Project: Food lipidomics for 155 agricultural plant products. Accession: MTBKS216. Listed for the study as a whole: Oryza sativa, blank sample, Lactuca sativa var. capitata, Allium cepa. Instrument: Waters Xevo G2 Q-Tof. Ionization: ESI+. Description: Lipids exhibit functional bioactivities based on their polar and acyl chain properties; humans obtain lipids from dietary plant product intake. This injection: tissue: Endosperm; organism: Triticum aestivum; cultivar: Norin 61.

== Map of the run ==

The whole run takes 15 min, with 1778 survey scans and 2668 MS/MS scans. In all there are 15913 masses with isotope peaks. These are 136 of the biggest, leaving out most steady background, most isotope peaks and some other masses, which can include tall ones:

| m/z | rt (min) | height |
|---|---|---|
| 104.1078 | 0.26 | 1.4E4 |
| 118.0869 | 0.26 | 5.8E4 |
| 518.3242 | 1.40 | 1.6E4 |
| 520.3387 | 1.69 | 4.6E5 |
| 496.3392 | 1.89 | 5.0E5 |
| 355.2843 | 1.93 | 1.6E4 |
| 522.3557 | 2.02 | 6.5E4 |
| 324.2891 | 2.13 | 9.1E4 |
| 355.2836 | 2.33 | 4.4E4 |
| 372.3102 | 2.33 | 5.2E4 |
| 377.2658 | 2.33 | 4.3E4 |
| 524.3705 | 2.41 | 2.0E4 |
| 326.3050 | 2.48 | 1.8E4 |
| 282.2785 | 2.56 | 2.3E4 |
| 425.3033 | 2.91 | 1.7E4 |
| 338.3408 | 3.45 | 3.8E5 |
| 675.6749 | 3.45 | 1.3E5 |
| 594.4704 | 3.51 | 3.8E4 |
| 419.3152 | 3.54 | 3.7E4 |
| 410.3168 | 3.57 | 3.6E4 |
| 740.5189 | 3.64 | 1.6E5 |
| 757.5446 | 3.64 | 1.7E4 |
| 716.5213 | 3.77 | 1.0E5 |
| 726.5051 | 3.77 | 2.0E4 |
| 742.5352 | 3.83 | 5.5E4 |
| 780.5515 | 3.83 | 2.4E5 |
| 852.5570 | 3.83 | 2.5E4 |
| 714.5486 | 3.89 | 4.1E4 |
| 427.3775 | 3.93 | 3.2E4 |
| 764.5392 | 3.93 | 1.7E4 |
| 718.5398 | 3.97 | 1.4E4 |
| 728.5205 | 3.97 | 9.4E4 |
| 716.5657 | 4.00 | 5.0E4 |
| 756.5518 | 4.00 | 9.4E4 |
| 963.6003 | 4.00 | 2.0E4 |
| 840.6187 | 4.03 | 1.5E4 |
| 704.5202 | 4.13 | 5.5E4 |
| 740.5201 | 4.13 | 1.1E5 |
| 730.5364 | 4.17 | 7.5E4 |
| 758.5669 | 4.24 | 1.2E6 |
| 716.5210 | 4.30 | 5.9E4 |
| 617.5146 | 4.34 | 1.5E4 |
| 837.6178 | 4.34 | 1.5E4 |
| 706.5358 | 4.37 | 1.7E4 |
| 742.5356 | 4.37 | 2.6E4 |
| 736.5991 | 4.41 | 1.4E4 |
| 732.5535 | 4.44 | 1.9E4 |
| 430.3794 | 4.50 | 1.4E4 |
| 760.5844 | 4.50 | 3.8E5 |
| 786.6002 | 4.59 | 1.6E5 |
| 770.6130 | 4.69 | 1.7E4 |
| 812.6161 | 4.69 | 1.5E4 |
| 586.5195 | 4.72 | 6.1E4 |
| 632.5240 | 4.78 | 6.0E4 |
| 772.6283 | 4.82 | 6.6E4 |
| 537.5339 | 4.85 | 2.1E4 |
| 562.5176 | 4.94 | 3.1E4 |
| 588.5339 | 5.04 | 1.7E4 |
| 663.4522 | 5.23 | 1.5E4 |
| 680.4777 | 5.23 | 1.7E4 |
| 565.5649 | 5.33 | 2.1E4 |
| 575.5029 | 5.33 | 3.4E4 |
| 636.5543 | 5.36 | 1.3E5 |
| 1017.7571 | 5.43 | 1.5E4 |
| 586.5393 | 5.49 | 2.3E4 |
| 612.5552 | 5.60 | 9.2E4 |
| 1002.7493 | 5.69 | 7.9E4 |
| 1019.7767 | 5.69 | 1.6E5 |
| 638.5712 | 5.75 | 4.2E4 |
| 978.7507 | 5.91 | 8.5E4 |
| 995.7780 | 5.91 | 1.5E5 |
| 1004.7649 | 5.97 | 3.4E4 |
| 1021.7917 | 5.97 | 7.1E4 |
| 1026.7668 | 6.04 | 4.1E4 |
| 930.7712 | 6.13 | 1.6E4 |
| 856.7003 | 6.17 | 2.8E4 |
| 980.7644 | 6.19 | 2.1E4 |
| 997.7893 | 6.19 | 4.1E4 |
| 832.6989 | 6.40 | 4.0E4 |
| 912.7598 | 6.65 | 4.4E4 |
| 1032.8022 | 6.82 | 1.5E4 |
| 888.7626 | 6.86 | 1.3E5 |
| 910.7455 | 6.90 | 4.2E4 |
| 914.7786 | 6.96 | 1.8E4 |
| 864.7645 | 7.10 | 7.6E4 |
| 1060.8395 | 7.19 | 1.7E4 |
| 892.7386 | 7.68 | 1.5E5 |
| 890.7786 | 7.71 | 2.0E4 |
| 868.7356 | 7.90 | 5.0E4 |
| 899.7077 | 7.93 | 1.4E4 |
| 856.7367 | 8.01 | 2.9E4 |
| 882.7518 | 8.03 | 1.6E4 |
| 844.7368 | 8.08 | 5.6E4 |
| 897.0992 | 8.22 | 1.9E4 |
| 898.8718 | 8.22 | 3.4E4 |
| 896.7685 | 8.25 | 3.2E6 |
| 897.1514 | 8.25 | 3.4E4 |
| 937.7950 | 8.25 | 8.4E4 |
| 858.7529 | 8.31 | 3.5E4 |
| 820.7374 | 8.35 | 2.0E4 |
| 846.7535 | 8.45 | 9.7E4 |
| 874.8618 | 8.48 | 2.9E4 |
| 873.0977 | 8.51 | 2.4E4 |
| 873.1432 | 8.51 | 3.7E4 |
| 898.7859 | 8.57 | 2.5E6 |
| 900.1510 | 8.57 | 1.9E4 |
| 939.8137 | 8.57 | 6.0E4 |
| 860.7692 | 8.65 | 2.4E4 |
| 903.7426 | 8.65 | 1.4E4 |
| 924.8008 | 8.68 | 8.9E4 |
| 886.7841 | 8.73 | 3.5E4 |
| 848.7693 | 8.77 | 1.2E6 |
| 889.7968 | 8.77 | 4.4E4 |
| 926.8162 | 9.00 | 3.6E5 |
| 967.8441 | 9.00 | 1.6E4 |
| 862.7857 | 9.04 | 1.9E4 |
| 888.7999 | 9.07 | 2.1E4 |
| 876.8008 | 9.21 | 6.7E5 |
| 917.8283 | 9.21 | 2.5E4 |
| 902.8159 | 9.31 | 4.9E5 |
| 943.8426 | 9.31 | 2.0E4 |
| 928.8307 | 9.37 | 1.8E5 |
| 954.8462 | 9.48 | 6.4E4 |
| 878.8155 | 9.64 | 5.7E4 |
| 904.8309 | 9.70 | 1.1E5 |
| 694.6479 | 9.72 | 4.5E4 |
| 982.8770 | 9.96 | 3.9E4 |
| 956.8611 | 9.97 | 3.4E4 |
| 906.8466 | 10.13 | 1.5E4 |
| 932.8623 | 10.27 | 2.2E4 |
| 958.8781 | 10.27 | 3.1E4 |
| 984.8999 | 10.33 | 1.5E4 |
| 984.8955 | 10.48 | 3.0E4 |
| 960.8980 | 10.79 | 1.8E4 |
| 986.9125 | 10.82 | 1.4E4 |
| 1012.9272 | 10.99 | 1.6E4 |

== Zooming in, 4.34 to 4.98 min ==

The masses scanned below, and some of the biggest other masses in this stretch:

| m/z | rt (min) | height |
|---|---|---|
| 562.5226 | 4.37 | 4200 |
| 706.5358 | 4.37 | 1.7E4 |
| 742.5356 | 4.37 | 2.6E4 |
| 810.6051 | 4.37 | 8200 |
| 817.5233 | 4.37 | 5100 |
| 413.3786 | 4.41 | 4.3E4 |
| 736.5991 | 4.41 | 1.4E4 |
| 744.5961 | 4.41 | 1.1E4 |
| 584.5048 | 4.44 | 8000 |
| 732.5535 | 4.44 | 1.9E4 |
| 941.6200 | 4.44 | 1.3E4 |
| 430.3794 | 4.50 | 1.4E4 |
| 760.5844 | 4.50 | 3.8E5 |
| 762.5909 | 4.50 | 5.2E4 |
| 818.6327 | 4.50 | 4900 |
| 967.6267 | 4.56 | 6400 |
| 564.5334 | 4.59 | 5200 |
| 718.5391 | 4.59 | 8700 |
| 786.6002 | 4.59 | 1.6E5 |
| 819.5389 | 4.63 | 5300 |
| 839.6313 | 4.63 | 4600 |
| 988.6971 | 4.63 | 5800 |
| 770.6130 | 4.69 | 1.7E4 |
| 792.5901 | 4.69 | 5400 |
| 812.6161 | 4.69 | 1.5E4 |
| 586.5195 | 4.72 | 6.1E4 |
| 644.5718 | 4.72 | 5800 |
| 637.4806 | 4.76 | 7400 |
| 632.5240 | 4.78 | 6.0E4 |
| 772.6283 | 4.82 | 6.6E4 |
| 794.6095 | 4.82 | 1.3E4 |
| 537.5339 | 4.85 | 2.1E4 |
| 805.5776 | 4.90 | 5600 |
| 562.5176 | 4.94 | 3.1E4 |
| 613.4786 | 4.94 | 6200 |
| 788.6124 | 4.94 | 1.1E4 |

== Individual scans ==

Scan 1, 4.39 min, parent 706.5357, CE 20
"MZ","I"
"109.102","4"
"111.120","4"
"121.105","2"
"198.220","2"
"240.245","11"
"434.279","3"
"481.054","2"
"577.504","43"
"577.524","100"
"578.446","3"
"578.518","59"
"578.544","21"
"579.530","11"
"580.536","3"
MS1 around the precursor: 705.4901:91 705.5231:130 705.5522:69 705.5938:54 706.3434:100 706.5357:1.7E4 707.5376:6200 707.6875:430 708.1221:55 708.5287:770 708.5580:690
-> The ion is C38H77NO8P+.

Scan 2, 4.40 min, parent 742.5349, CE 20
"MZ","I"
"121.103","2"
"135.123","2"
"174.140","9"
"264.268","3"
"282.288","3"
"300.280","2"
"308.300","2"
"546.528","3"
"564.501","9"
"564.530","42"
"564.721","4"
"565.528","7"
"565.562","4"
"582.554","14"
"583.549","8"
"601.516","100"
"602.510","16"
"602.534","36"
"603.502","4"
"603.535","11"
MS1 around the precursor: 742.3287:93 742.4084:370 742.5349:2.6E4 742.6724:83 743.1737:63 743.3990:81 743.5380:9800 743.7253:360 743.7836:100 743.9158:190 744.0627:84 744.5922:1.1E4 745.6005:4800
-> PE 36:3, C41H76NO8P, [M+H]+; phosphatidylethanolamine by its class-specific fragments.
Peak assignments:
  603.502 = C38H67O5+ (C3H10NO3P lost)
  601.516 = C39H69O4+ (C2H8NO4P lost)
  564.501 = C35H66NO4+ (C6H11O4P lost)

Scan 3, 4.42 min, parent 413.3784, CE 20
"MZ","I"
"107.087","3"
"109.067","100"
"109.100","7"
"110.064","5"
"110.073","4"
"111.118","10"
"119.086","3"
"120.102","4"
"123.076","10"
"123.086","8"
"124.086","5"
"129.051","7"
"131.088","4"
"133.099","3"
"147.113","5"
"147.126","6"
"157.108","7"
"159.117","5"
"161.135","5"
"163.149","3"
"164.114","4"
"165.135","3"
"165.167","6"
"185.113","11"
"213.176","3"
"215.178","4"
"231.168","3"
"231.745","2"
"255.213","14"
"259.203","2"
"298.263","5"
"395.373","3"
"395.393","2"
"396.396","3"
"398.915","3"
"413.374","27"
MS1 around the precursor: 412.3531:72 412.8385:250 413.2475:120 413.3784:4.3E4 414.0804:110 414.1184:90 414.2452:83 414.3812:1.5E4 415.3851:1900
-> Tentative composition C29H49O+. Much of the strong signal is not assigned to this ion.

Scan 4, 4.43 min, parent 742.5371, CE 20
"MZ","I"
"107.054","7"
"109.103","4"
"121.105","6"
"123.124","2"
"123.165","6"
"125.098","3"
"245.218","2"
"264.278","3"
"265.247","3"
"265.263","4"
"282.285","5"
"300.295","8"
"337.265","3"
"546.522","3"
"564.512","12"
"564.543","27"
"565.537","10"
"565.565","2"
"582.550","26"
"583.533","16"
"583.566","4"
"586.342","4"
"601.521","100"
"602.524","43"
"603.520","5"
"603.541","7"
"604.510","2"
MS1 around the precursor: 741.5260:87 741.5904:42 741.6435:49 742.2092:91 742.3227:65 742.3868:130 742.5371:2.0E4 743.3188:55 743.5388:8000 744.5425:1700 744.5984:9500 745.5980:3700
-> Fragments are those of a phosphatidylethanolamine. Mass fits PE 36:3, C41H76NO8P, as [M+H]+.
Peak assignments:
  601.521 = C39H69O4+ (C2H8NO4P lost)
  565.537 = C40H69O+

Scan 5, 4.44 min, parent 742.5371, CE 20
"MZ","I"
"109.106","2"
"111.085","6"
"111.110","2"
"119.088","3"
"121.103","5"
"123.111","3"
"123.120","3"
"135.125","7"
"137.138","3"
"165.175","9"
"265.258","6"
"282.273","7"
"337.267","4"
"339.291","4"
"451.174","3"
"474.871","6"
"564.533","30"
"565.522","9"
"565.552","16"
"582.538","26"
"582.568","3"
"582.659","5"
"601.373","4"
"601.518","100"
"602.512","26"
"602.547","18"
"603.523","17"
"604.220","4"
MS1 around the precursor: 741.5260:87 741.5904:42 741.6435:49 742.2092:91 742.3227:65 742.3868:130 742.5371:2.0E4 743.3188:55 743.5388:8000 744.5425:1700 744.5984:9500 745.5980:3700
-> PE 36:3, C41H76NO8P, [M+H]+; phosphatidylethanolamine by its class-specific fragments.
Peak assignments:
  602.512 = C38H68NO4+ (C3H9O4P lost)
  601.518 = C39H69O4+ (C2H8NO4P lost)
  565.552 = C37H73O3+ (C4H4NO5P lost)
  564.533 = C36H70NO3+ (C5H7O5P lost)

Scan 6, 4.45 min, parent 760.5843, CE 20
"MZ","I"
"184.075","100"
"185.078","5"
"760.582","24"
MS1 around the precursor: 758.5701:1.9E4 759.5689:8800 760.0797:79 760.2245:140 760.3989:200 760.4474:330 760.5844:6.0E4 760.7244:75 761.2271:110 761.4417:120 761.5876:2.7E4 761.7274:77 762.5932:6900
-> PC 34:1, C42H82NO8P, [M+H]+; phosphatidylcholine by its class-specific fragments.

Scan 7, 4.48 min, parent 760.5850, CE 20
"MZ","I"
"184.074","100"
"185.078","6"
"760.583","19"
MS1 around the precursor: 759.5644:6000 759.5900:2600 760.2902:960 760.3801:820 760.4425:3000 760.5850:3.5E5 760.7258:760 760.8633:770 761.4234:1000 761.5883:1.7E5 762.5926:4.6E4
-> C42H83NO8P+; most likely C42H82NO8P as [M+H]+. No structure assigned. Class: Glycerophospholipids.
Peak assignments:
  760.583 = C42H83NO8P+ (precursor)
  184.074 = C5H15NO4P+

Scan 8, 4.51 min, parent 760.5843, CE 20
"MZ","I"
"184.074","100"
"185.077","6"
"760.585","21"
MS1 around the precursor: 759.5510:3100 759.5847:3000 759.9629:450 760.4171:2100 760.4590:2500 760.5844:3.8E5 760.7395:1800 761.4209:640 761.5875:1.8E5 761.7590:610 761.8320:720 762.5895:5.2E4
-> C42H83NO8P+; most likely C42H82NO8P as [M+H]+. No structure assigned. Class: Glycerophospholipids.
Peak assignments:
  760.585 = C42H83NO8P+ (precursor)
  184.074 = C5H15NO4P+

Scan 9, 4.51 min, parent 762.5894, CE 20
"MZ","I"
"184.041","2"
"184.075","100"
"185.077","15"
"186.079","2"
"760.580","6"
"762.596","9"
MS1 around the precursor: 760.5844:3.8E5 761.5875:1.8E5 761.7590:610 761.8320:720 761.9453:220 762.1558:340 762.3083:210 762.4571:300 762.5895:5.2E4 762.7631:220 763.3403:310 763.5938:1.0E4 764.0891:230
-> Probably PC 34:1, C42H82NO8P, as [M+H]+. The selected precursor is its M+2 isotope peak.

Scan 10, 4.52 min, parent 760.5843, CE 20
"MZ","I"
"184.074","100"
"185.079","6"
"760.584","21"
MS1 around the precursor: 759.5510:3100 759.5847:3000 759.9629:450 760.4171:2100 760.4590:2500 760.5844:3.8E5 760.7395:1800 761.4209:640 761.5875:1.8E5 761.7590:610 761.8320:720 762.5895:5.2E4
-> C42H83NO8P+; most likely C42H82NO8P as [M+H]+. No structure assigned. Class: Glycerophospholipids.
Peak assignments:
  760.584 = C42H83NO8P+ (precursor)
  184.074 = C5H15NO4P+

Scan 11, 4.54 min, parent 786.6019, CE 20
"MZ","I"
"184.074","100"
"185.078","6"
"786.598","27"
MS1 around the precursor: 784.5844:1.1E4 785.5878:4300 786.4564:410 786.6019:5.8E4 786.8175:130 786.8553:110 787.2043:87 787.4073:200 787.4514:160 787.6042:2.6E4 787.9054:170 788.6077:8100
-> The ion is C44H85NO8P+.
Peak assignments:
  786.598 = C44H85NO8P+ (precursor)
  184.074 = C5H15NO4P+

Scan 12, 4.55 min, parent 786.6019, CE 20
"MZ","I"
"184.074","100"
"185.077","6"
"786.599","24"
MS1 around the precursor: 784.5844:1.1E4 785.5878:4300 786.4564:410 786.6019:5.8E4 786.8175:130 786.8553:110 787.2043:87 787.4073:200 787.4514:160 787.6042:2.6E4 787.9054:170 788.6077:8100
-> The ion is C44H85NO8P+. Class: Glycerophospholipids.
Peak assignments:
  786.599 = C44H85NO8P+ (precursor)
  184.074 = C5H15NO4P+

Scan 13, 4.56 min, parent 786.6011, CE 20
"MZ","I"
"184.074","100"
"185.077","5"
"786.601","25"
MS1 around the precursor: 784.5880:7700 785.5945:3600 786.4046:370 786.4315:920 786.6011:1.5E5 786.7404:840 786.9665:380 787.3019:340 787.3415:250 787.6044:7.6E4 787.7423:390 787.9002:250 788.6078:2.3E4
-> The ion is C44H85NO8P+. Class: Glycerophospholipids.
Peak assignments:
  786.601 = C44H85NO8P+ (precursor)
  184.074 = C5H15NO4P+

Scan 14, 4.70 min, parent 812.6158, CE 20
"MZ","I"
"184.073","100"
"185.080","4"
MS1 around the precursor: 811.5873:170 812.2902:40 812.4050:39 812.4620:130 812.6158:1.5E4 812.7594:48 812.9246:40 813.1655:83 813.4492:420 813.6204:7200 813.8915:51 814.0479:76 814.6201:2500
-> C46H87NO8P+; most likely C46H86NO8P as [M+H]+. No structure assigned.
Peak assignments:
  184.073 = C5H15NO4P+

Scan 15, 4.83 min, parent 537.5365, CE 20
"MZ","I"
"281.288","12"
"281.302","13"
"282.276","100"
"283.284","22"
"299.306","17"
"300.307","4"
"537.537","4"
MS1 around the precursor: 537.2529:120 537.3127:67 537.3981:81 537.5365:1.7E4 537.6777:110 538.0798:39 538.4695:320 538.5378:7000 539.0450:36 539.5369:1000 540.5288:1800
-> The ion is C34H69N2O2+. A better scan would help confirm this.

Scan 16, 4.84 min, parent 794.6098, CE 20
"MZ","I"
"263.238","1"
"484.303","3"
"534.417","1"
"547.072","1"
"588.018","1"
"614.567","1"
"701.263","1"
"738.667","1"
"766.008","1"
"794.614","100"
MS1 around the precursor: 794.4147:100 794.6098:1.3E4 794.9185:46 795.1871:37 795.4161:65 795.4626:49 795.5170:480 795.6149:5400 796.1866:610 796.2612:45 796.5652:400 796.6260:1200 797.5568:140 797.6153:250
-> Probably HexCer 38:1;O3, C44H85NO9, as [M+Na]+. This ion alone may not settle the call.
Peak assignments:
  794.614 = C44H85NNaO9+ (precursor)
  534.417 = C30H57NNaO5+
  263.238 = C18H31O+

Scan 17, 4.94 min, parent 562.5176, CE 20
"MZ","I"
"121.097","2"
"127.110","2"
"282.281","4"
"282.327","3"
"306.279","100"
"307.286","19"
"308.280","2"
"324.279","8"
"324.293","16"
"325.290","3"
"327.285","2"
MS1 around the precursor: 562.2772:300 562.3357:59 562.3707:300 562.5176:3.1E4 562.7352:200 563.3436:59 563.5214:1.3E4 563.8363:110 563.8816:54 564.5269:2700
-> Tentatively the lipid Cer 36:3;O2 (C36H67NO3, [M+H]+). A better scan would help confirm this.
Peak assignments:
  306.279 = C20H36NO+

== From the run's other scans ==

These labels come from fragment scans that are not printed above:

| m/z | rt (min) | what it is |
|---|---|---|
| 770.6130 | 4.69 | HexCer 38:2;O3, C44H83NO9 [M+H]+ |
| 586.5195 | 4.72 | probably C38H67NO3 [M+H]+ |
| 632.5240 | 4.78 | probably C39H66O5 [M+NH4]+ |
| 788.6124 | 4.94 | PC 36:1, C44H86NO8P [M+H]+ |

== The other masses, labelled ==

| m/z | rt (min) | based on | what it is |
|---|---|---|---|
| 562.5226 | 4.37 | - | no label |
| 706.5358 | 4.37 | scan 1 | probably C38H77NO8P+ |
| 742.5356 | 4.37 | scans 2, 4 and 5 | PE 36:3, C41H76NO8P [M+H]+ |
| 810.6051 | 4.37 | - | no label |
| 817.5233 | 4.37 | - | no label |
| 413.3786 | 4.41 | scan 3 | tentatively C29H49O+ (the spectrum may be mixed) |
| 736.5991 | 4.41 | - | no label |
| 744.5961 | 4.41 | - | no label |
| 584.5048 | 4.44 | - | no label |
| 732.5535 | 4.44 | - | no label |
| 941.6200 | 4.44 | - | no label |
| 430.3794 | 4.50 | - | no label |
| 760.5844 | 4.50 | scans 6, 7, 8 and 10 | PC 34:1, C42H82NO8P [M+H]+ |
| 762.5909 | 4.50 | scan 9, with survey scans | probably an isotope peak of 760.5844 |
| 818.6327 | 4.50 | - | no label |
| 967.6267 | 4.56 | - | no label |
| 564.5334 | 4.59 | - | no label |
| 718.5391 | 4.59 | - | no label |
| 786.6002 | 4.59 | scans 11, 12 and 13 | C44H85NO8P+ |
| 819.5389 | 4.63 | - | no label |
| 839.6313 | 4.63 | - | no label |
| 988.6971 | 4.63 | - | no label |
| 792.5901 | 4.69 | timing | probably [M+Na]+ of the molecule that gives 770.6130 (HexCer 38:2;O3) |
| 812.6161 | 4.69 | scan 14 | probably C46H86NO8P [M+H]+ |
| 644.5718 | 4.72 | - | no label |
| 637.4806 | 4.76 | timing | probably [M+Na]+ of the molecule that gives 632.5240 (C39H66O5) |
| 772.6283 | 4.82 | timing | probably [M+H]+ of the molecule that gives 794.6095 (likely HexCer 38:1;O3) |
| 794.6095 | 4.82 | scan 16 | likely HexCer 38:1;O3, C44H85NO9 [M+Na]+ |
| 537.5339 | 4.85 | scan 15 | probably C34H69N2O2+ |
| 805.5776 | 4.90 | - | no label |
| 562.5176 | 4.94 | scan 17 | tentatively Cer 36:3;O2, C36H67NO3 [M+H]+ |
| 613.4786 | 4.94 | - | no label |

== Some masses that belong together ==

- At 4.69 min, 2 masses probably come from one molecule, HexCer 38:2;O3 (C44H83NO9): 770.6130 [M+H]+ and 792.5901 [M+Na]+.
- At 4.78 min, 2 masses probably come from one molecule, C39H66O5: 632.5240 [M+NH4]+ and 637.4806 [M+Na]+.
- At 4.82 min, 2 masses probably come from one molecule, likely HexCer 38:1;O3 (C44H85NO9): 794.6095 [M+Na]+ and 772.6283 [M+H]+.